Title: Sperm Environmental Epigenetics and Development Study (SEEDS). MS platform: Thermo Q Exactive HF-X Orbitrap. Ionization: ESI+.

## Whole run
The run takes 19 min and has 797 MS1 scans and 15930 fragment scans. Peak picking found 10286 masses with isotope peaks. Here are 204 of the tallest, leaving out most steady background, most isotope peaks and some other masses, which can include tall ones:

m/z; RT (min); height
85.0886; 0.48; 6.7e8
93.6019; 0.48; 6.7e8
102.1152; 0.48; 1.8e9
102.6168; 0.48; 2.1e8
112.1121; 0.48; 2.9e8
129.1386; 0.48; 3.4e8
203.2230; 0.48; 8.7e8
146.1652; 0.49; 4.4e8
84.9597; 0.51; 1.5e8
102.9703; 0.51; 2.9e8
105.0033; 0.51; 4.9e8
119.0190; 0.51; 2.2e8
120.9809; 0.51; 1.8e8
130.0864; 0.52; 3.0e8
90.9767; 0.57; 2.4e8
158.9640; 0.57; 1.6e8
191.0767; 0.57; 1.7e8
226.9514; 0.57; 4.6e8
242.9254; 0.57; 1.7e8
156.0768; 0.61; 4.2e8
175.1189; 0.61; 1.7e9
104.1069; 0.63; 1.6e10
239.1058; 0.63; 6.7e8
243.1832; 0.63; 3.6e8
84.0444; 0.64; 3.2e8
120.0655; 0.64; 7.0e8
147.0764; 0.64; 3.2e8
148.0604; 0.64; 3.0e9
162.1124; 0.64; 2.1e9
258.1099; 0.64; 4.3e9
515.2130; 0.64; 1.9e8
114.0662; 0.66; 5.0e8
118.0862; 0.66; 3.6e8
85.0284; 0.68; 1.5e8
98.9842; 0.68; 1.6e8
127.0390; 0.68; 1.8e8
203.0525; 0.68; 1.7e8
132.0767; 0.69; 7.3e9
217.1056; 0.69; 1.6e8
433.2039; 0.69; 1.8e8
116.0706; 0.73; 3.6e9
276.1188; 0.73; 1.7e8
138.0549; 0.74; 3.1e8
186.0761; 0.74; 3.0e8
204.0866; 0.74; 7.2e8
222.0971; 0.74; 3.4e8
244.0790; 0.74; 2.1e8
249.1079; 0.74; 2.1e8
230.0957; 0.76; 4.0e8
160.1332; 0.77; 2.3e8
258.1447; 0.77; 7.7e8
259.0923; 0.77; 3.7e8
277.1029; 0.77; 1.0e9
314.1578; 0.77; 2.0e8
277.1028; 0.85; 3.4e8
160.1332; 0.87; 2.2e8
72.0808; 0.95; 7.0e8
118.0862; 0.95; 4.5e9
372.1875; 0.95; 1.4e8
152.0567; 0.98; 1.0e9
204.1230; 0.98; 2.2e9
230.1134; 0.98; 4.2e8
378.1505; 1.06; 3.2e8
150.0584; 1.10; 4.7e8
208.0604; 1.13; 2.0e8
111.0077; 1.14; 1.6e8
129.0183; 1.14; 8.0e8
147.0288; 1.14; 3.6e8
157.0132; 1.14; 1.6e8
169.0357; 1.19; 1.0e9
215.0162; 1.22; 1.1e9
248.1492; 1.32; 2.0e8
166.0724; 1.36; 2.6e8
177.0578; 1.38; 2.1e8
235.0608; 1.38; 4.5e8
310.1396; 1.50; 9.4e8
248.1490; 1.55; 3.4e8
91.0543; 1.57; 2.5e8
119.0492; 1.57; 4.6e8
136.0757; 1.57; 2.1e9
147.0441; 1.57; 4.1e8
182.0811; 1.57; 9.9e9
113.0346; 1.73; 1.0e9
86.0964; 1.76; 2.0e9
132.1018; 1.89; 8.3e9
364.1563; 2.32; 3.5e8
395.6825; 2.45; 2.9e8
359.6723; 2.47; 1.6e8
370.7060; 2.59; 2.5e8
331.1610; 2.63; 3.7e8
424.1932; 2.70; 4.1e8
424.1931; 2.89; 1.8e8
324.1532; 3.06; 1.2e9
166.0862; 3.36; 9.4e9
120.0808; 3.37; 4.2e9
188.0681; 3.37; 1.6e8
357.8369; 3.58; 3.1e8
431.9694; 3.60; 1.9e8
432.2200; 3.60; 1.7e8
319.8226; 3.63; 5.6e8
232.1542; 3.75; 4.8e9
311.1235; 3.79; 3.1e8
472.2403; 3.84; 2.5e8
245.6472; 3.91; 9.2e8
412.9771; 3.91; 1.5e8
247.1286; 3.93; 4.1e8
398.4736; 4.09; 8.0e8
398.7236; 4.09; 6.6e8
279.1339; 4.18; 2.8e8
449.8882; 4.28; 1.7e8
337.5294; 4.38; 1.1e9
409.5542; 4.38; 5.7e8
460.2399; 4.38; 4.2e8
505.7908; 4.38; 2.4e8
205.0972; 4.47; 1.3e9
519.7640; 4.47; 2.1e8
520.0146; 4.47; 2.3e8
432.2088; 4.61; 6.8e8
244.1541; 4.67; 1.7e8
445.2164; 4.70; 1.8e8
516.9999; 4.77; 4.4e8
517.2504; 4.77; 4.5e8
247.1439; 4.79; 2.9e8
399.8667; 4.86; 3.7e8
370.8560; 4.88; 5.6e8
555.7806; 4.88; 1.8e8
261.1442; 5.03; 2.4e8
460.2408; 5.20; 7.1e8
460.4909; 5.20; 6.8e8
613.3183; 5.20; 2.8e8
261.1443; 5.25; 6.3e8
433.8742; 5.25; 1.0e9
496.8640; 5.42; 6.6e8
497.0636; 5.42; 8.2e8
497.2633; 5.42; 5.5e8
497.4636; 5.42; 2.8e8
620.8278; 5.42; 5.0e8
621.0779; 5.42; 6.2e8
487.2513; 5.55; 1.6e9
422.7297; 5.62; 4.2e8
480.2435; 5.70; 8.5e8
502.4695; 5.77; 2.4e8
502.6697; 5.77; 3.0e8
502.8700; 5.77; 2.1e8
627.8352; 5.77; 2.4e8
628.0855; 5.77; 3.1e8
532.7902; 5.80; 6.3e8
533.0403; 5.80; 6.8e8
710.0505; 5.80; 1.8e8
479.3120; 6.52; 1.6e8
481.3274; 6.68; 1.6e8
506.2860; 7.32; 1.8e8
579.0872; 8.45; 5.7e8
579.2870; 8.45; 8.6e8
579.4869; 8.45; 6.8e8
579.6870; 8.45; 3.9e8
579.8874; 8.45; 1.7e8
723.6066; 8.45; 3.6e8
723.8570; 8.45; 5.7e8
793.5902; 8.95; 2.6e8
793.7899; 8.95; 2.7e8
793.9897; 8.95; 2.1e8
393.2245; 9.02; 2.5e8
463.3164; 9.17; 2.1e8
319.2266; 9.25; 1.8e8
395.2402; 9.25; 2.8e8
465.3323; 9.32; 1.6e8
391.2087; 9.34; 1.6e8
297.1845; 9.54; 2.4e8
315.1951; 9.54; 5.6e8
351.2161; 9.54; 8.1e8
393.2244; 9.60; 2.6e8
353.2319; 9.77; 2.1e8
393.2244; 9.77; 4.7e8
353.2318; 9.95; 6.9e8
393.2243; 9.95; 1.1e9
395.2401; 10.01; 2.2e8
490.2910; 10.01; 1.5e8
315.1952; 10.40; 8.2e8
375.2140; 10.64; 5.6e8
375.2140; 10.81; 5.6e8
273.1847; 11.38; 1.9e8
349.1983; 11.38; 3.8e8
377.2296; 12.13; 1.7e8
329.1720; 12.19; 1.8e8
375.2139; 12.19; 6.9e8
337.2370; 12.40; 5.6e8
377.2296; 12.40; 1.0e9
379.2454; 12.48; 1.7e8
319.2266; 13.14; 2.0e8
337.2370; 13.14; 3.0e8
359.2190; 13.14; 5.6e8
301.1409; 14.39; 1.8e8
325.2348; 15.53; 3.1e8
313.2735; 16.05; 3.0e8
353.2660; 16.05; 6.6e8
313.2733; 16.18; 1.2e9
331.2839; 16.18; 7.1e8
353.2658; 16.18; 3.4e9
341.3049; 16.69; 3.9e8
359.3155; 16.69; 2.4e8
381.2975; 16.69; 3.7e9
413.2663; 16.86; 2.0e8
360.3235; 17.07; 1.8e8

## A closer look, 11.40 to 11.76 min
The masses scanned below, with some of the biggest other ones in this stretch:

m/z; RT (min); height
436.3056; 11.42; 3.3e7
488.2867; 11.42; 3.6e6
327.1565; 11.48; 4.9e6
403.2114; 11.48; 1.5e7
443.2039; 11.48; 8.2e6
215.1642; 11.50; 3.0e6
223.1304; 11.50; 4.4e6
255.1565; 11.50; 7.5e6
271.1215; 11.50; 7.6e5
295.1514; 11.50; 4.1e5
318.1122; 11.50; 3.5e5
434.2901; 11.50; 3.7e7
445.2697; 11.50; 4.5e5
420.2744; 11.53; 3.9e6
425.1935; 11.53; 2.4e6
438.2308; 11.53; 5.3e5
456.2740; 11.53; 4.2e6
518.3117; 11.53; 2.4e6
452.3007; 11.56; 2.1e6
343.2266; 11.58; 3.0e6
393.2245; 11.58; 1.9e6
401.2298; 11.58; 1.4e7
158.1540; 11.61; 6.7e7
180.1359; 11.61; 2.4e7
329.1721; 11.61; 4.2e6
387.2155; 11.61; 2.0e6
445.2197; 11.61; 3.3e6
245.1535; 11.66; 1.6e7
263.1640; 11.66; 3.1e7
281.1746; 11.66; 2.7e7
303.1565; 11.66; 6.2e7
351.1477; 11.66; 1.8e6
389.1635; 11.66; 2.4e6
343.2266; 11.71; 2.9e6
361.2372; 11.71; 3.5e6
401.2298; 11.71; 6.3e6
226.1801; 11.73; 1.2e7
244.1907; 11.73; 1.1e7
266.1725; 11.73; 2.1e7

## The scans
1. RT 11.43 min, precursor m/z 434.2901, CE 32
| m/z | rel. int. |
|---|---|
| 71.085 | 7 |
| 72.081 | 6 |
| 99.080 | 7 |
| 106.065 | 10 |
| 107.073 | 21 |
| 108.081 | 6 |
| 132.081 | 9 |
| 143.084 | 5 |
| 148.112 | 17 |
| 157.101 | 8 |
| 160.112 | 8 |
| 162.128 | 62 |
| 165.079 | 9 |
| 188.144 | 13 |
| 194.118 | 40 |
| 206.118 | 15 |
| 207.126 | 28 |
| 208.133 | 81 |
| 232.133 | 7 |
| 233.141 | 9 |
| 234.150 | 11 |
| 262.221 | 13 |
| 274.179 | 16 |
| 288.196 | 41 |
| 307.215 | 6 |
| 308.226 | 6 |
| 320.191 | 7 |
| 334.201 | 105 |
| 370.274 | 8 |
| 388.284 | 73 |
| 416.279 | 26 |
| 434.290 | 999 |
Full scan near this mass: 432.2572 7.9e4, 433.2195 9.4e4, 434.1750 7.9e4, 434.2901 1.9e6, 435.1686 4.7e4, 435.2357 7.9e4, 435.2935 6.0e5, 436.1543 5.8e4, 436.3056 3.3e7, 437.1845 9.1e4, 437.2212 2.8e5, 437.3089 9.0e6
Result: Ion formula C25H40NO5+; adduct and structure open.
Annotated peaks:
71.085 C5H11+
72.081 C4H10N+
99.080 C6H11O+
106.065 C7H8N+
107.073 C7H9N+•
108.081 C7H10N+
132.081 C9H10N+
148.112 C10H14N+
157.101 C12H13+
160.112 C11H14N+
162.128 C11H16N+
188.144 C13H18N+
194.118 C11H16NO2+
206.118 C12H16NO2+
207.126 C12H17NO2+•
208.133 C12H18NO2+
232.133 C14H18NO2+
274.179 C17H24NO2+
288.196 C18H26NO2+
334.201 C19H28NO4+
370.274 C24H36NO2+ loss of CH2O2 + H2O
388.284 C24H38NO3+ loss of CH2O2
416.279 C25H38NO4+ loss of H2O
434.290 C25H40NO5+ (precursor)

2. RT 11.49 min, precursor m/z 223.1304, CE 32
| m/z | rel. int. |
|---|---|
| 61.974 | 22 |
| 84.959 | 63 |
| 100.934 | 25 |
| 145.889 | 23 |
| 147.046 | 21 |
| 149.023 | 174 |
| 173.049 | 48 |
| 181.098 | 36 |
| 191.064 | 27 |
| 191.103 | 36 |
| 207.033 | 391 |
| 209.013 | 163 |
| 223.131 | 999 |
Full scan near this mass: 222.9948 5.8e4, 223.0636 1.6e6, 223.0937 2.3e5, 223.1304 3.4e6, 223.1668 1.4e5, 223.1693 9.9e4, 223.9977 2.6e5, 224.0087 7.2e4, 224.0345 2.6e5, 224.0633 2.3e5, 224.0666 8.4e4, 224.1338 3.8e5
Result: Likely siloxane background ion.

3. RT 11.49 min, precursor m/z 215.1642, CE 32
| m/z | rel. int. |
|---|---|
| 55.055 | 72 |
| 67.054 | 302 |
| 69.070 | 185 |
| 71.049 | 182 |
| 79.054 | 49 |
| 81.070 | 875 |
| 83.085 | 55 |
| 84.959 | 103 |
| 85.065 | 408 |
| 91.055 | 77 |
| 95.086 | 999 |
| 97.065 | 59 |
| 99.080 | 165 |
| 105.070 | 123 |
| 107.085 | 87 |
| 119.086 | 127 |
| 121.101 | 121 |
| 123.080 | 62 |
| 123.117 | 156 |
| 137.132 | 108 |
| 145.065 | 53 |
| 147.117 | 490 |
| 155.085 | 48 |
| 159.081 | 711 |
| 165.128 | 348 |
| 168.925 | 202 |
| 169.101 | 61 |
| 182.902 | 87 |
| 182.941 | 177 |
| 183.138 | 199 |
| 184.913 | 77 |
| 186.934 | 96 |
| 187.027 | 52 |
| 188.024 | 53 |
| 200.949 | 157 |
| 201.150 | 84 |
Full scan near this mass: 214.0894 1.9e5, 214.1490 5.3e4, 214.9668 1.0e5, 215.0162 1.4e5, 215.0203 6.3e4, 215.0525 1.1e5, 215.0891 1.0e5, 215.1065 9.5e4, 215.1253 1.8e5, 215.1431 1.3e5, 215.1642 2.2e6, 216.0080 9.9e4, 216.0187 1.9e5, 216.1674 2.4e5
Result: Ion C12H23O3+, likely [M+H]+ of C12H22O3; structure open.
Annotated peaks:
55.055 C4H7+
67.054 C5H7+
69.070 C5H9+
71.049 C4H7O+
79.054 C6H7+
81.070 C6H9+
83.085 C6H11+
85.065 C5H9O+
91.055 C7H7+
95.086 C7H11+
97.065 C6H9O+
99.080 C6H11O+
105.070 C8H9+
107.085 C8H11+
119.086 C9H11+
121.101 C9H13+
123.117 C9H15+ loss of C3H8O3
137.132 C10H17+ loss of C2H6O3
147.117 C11H15+
165.128 C11H17O+
183.138 C11H19O2+ loss of CH4O
201.150 C11H21O3+ loss of CH2

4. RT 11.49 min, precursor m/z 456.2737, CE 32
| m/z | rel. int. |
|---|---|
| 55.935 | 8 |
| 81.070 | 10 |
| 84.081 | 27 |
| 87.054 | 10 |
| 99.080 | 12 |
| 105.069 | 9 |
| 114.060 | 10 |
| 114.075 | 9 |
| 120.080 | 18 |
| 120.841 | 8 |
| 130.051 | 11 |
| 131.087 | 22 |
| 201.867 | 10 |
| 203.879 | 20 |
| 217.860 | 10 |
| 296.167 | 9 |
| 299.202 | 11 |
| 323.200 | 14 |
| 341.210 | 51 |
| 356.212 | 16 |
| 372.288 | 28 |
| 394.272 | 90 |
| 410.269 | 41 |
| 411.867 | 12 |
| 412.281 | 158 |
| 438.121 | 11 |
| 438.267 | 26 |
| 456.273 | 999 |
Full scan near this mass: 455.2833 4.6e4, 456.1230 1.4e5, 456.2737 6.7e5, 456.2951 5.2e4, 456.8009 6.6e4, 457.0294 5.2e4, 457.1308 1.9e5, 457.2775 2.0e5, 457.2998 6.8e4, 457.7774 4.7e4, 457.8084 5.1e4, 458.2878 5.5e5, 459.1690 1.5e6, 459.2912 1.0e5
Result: Ion formula probably C27H38NO5+. A better scan would help confirm this.

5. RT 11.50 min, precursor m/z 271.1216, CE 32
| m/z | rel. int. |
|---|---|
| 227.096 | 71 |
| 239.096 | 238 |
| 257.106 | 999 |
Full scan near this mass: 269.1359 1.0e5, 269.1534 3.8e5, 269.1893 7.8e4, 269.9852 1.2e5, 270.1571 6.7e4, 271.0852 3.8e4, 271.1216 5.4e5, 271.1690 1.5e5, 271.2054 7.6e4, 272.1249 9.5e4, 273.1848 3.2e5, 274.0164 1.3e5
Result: Likely metal adduct ion.

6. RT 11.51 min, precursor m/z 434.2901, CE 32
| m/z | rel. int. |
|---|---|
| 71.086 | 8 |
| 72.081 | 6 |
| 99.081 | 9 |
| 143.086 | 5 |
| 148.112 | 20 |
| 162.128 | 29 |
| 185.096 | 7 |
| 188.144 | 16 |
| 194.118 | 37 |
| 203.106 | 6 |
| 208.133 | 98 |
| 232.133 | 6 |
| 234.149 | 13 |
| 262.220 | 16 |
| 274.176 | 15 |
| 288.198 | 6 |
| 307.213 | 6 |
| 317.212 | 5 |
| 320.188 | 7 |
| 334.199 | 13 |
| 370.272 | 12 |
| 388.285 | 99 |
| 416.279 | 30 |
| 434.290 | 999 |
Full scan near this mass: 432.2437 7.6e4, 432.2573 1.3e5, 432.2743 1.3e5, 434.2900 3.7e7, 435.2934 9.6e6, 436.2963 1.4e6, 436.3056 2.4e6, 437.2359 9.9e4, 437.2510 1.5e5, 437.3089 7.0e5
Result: Ion formula C25H40NO5+; adduct and structure open.
Annotated peaks:
71.086 C5H11+
72.081 C4H10N+
99.081 C6H11O+
143.086 C11H11+
148.112 C10H14N+
162.128 C11H16N+
185.096 C13H13O+
188.144 C13H18N+
194.118 C11H16NO2+
203.106 C13H15O2+
208.133 C12H18NO2+
232.133 C14H18NO2+
234.149 C14H20NO2+
317.212 C20H29O3+
388.285 C24H38NO3+ loss of CH2O2
416.279 C25H38NO4+ loss of H2O
434.290 C25H40NO5+ (precursor)

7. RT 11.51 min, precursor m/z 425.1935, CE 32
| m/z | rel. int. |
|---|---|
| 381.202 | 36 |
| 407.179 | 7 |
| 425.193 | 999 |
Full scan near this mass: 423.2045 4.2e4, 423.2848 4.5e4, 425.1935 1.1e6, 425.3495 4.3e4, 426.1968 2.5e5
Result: Ion formula probably C23H30NaO6+.

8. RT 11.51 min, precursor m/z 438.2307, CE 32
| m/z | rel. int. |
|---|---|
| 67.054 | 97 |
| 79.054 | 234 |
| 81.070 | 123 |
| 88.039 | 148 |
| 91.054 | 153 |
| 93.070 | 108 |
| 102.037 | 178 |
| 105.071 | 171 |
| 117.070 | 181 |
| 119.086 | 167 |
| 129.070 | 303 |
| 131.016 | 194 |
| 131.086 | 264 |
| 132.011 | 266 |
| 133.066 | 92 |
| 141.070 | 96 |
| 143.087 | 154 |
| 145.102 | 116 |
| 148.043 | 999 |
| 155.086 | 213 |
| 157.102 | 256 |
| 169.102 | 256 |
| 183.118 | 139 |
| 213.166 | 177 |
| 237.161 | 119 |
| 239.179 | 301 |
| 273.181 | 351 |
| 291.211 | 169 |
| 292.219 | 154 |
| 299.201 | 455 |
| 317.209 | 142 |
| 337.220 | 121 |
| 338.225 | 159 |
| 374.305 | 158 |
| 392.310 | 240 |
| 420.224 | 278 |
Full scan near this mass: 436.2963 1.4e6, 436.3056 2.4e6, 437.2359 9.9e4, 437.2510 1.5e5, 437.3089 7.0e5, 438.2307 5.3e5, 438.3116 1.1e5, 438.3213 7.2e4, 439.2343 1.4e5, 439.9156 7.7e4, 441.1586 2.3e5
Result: Ion C23H36NO5S+, likely [M+H]+ of C23H35NO5S; structure open.
Annotated peaks:
67.054 C5H7+
79.054 C6H7+
81.070 C6H9+
88.039 C3H6NO2+
91.054 C7H7+
93.070 C7H9+
102.037 C4H8NS+
105.071 C8H9+
117.070 C9H9+
119.086 C9H11+
129.070 C10H9+
131.016 C5H7O2S+
131.086 C10H11+
132.011 C4H6NO2S+
141.070 C11H9+
145.102 C11H13+
148.043 C5H10NO2S+
155.086 C12H11+
157.102 C12H13+
169.102 C13H13+
239.179 C18H23+
291.211 C22H27+
292.219 C22H28+•
299.201 C20H27O2+
337.220 C20H33O2S+
338.225 C23H30O2+•

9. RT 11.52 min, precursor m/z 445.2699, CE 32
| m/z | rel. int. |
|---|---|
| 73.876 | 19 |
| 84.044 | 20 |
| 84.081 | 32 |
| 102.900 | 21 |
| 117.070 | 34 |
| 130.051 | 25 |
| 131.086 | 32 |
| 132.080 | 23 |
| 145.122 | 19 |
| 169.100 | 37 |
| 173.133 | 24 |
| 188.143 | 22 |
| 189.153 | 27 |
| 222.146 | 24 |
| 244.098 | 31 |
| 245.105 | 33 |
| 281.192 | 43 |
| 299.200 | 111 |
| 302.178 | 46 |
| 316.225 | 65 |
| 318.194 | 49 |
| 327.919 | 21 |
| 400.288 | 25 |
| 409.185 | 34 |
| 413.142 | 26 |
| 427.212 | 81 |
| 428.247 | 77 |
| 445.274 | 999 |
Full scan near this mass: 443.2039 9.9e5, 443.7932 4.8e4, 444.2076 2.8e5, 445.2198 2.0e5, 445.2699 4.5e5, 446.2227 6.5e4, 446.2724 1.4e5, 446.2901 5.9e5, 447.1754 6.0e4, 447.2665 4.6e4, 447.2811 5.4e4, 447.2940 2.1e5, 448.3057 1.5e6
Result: Small ions: 145.122 C8H17O2+, 132.080 C9H10N+, 131.086 C10H11+, 117.070 C9H9+, 84.081 C5H10N+, 84.044 C4H6NO+.

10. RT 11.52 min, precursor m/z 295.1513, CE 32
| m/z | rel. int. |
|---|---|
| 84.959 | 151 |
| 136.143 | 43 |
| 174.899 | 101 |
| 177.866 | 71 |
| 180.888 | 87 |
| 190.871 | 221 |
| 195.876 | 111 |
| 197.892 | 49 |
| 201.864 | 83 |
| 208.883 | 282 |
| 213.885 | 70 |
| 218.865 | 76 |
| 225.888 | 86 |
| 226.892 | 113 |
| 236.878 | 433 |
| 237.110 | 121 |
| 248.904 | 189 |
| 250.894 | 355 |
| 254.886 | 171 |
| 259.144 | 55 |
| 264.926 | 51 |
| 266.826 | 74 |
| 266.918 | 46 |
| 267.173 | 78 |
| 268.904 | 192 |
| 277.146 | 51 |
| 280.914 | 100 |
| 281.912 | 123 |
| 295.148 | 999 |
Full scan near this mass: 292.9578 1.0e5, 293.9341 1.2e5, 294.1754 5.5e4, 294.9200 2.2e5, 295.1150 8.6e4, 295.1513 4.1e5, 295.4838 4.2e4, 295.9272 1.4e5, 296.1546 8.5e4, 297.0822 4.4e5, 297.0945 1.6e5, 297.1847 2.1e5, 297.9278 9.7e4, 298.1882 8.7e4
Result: Likely inorganic or metal-containing ion.

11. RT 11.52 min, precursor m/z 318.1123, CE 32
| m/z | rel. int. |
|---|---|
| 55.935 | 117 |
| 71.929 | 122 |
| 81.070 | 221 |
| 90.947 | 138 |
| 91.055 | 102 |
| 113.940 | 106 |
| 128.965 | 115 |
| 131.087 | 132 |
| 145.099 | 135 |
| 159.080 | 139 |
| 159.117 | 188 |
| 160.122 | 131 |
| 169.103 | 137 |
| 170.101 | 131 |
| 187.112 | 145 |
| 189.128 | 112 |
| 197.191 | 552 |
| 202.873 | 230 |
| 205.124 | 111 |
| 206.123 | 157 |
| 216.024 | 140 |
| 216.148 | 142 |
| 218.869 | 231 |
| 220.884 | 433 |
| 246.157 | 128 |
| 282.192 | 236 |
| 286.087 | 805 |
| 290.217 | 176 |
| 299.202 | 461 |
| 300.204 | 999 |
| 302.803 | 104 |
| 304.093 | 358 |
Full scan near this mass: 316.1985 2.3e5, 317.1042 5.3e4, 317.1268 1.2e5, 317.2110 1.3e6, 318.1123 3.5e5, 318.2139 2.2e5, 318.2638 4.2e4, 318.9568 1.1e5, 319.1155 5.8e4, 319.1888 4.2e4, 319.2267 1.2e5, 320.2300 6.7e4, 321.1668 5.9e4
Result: Neutral losses: CH4O to 286.087. Small ions: 91.055 C7H7+, 81.070 C6H9+.

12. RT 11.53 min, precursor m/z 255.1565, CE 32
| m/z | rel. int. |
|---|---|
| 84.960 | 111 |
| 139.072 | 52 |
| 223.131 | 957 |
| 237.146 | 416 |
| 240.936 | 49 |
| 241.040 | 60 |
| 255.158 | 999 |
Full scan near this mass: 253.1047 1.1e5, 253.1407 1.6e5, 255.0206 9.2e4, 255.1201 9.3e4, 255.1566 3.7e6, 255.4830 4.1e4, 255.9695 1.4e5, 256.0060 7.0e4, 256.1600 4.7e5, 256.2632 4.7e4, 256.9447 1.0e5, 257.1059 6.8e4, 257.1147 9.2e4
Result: Neutral losses: H2O to 237.146, CH4O to 223.131.

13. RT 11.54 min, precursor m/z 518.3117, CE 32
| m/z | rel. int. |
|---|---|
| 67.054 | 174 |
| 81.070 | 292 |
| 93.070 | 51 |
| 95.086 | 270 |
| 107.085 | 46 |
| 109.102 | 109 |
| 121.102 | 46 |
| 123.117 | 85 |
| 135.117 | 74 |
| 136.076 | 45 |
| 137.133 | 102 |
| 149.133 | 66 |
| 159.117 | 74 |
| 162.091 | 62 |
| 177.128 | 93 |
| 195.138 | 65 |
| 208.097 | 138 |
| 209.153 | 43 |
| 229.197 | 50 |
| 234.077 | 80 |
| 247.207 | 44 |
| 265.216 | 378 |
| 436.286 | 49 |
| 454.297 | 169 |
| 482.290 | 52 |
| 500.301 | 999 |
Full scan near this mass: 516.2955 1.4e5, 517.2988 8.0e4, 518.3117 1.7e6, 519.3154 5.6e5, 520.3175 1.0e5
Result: Ion formula probably C29H44NO7+.
Annotated peaks:
67.054 C5H7+
81.070 C6H9+
93.070 C7H9+
95.086 C7H11+
107.085 C8H11+
109.102 C8H13+
121.102 C9H13+
123.117 C9H15+
135.117 C10H15+
136.076 C8H10NO+
137.133 C10H17+
149.133 C11H17+
159.117 C12H15+
162.091 C10H12NO+
177.128 C12H17O+
195.138 C12H19O2+
208.097 C11H14NO3+
234.077 C12H12NO4+
265.216 C17H29O2+
436.286 C28H38NO3+
454.297 C28H40NO4+ loss of CH2O2 + H2O
482.290 C29H40NO5+ loss of 2 H2O
500.301 C29H42NO6+ loss of H2O

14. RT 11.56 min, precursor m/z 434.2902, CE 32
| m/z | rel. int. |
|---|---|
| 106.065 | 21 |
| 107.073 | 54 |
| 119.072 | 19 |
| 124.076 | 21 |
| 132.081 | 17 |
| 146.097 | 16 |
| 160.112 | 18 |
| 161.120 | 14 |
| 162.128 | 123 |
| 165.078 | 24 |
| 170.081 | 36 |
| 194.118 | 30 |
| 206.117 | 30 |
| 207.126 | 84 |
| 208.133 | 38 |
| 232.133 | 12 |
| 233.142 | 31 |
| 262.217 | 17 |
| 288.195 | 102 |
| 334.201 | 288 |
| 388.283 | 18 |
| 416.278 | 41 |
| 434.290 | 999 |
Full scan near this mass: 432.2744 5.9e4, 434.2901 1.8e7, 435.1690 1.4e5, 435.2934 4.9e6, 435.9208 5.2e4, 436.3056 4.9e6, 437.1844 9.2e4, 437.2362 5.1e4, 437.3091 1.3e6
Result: Ion formula C25H40NO5+; adduct and structure open.
Annotated peaks:
106.065 C7H8N+
107.073 C7H9N+•
124.076 C7H10NO+
132.081 C9H10N+
146.097 C10H12N+
160.112 C11H14N+
162.128 C11H16N+
170.081 C8H12NO3+
194.118 C11H16NO2+
206.117 C12H16NO2+
207.126 C12H17NO2+•
208.133 C12H18NO2+
232.133 C14H18NO2+
233.142 C14H19NO2+•
262.217 C17H28NO+
288.195 C18H26NO2+
334.201 C19H28NO4+
416.278 C25H38NO4+ loss of H2O
434.290 C25H40NO5+ (precursor)

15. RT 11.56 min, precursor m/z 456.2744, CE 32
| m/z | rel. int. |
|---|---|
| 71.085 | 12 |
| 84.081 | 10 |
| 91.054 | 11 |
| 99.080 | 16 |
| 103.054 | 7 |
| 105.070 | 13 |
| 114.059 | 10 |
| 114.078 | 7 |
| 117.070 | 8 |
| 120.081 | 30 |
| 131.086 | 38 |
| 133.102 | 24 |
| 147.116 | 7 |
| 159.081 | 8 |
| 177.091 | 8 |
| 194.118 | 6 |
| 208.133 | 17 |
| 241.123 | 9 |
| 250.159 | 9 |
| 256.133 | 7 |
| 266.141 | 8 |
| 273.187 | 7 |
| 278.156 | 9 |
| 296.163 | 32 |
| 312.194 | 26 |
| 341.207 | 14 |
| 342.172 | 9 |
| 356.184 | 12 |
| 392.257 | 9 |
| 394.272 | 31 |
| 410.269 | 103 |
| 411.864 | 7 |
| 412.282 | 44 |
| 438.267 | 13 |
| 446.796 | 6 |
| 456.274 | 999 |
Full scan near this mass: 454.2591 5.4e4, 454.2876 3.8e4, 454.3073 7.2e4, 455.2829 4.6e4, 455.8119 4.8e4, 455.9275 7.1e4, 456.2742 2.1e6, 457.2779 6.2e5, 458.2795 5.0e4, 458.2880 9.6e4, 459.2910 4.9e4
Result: Ion C27H38NO5+, likely [M+H]+ of C27H37NO5; structure open.
Annotated peaks:
71.085 C5H11+
84.081 C5H10N+
91.054 C7H7+
99.080 C6H11O+
103.054 C8H7+
105.070 C8H9+
117.070 C9H9+
120.081 C8H10N+
131.086 C10H11+
133.102 C10H13+
147.116 C11H15+
159.081 C11H11O+
177.091 C11H13O2+
194.118 C11H16NO2+
208.133 C12H18NO2+
241.123 C16H17O2+
250.159 C18H20N+
256.133 C16H18NO2+
296.163 C16H24O5+•
312.194 C17H28O5+•
392.257 C26H34NO2+ loss of CH2O2 + H2O
410.269 C26H36NO3+ loss of CH2O2
456.274 C27H38NO5+ (precursor)

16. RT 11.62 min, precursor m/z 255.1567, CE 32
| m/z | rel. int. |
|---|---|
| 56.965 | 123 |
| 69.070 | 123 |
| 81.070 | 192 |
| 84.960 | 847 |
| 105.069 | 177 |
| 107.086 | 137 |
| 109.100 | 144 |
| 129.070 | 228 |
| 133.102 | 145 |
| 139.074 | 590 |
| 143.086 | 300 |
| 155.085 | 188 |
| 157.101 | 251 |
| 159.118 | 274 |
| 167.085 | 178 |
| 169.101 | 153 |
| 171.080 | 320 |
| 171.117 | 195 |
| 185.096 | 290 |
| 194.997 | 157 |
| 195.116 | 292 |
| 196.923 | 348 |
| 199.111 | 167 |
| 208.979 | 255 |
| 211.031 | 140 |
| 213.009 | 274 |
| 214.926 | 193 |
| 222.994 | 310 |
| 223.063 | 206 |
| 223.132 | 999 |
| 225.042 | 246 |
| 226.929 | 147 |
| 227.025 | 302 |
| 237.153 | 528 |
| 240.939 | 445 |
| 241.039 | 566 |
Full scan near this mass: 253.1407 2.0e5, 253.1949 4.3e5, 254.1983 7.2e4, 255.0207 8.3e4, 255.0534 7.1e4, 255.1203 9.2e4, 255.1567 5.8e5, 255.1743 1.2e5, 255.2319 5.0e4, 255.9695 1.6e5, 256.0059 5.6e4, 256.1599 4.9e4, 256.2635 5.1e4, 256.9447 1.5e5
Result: Neutral losses: CH4O to 223.132. Small ions: 69.070 C5H9+.

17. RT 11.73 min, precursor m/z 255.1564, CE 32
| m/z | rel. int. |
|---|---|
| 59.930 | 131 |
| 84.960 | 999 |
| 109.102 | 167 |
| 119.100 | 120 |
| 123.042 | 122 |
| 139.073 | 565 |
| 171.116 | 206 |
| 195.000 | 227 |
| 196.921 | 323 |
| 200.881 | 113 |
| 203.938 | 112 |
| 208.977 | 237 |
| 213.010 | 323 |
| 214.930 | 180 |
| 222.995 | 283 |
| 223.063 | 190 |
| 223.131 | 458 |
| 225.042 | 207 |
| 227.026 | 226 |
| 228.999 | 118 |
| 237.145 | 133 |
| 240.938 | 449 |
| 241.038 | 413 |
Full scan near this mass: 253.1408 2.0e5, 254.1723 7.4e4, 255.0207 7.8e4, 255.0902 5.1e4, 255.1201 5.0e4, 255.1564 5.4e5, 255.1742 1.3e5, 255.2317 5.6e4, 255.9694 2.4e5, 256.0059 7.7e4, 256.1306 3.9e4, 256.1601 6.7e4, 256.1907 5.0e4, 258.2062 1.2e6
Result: Neutral losses: H2O to 237.145, CH4O to 223.131.

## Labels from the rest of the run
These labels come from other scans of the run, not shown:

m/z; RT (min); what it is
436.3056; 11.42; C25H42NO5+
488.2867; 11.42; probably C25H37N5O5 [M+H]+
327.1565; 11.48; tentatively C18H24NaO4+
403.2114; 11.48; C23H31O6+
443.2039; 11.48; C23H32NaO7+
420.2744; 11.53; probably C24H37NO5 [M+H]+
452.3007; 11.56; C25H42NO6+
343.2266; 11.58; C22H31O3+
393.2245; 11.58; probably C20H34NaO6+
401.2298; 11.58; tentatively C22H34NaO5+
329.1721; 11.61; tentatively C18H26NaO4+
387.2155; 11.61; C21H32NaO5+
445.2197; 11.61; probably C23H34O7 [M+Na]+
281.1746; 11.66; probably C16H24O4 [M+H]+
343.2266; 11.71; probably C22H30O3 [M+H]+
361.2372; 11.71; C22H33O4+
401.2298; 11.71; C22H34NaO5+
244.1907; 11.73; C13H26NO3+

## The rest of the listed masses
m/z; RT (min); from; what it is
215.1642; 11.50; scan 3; probably C12H22O3 [M+H]+
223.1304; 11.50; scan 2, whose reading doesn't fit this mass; unknown
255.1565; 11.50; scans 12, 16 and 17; unknown
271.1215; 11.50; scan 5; probably a metal adduct ion
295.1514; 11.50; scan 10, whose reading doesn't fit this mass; unknown
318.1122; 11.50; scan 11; unknown
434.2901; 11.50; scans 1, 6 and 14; C25H40NO5+
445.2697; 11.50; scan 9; unknown
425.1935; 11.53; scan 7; tentatively C23H30NaO6+
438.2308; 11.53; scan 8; probably C23H35NO5S [M+H]+
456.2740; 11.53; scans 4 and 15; probably C27H37NO5 [M+H]+
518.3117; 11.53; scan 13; tentatively C29H44NO7+
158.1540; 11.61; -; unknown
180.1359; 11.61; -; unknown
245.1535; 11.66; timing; probably [M+H-2H2O]+ of the molecule that gives 281.1746 (C16H24O4)
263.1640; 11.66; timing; probably [M+H-H2O]+ of the molecule that gives 281.1746 (C16H24O4)
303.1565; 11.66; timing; probably [M+Na]+ of the molecule that gives 281.1746 (C16H24O4)
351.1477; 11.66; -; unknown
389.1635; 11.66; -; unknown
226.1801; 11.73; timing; probably [M+H-H2O]+ of the molecule that gives 244.1907 (C13H25NO3)
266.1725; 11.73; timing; probably [M+Na]+ of the molecule that gives 244.1907 (C13H25NO3)

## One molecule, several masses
- At 11.66 min, 4 masses probably come from one molecule, C16H24O4: 281.1746 [M+H]+, 303.1565 [M+Na]+, 263.1640 [M+H-H2O]+ and 245.1535 [M+H-2H2O]+.
- At 11.73 min, 3 masses probably come from one molecule, C13H25NO3: 244.1907 [M+H]+, 266.1725 [M+Na]+ and 226.1801 [M+H-H2O]+.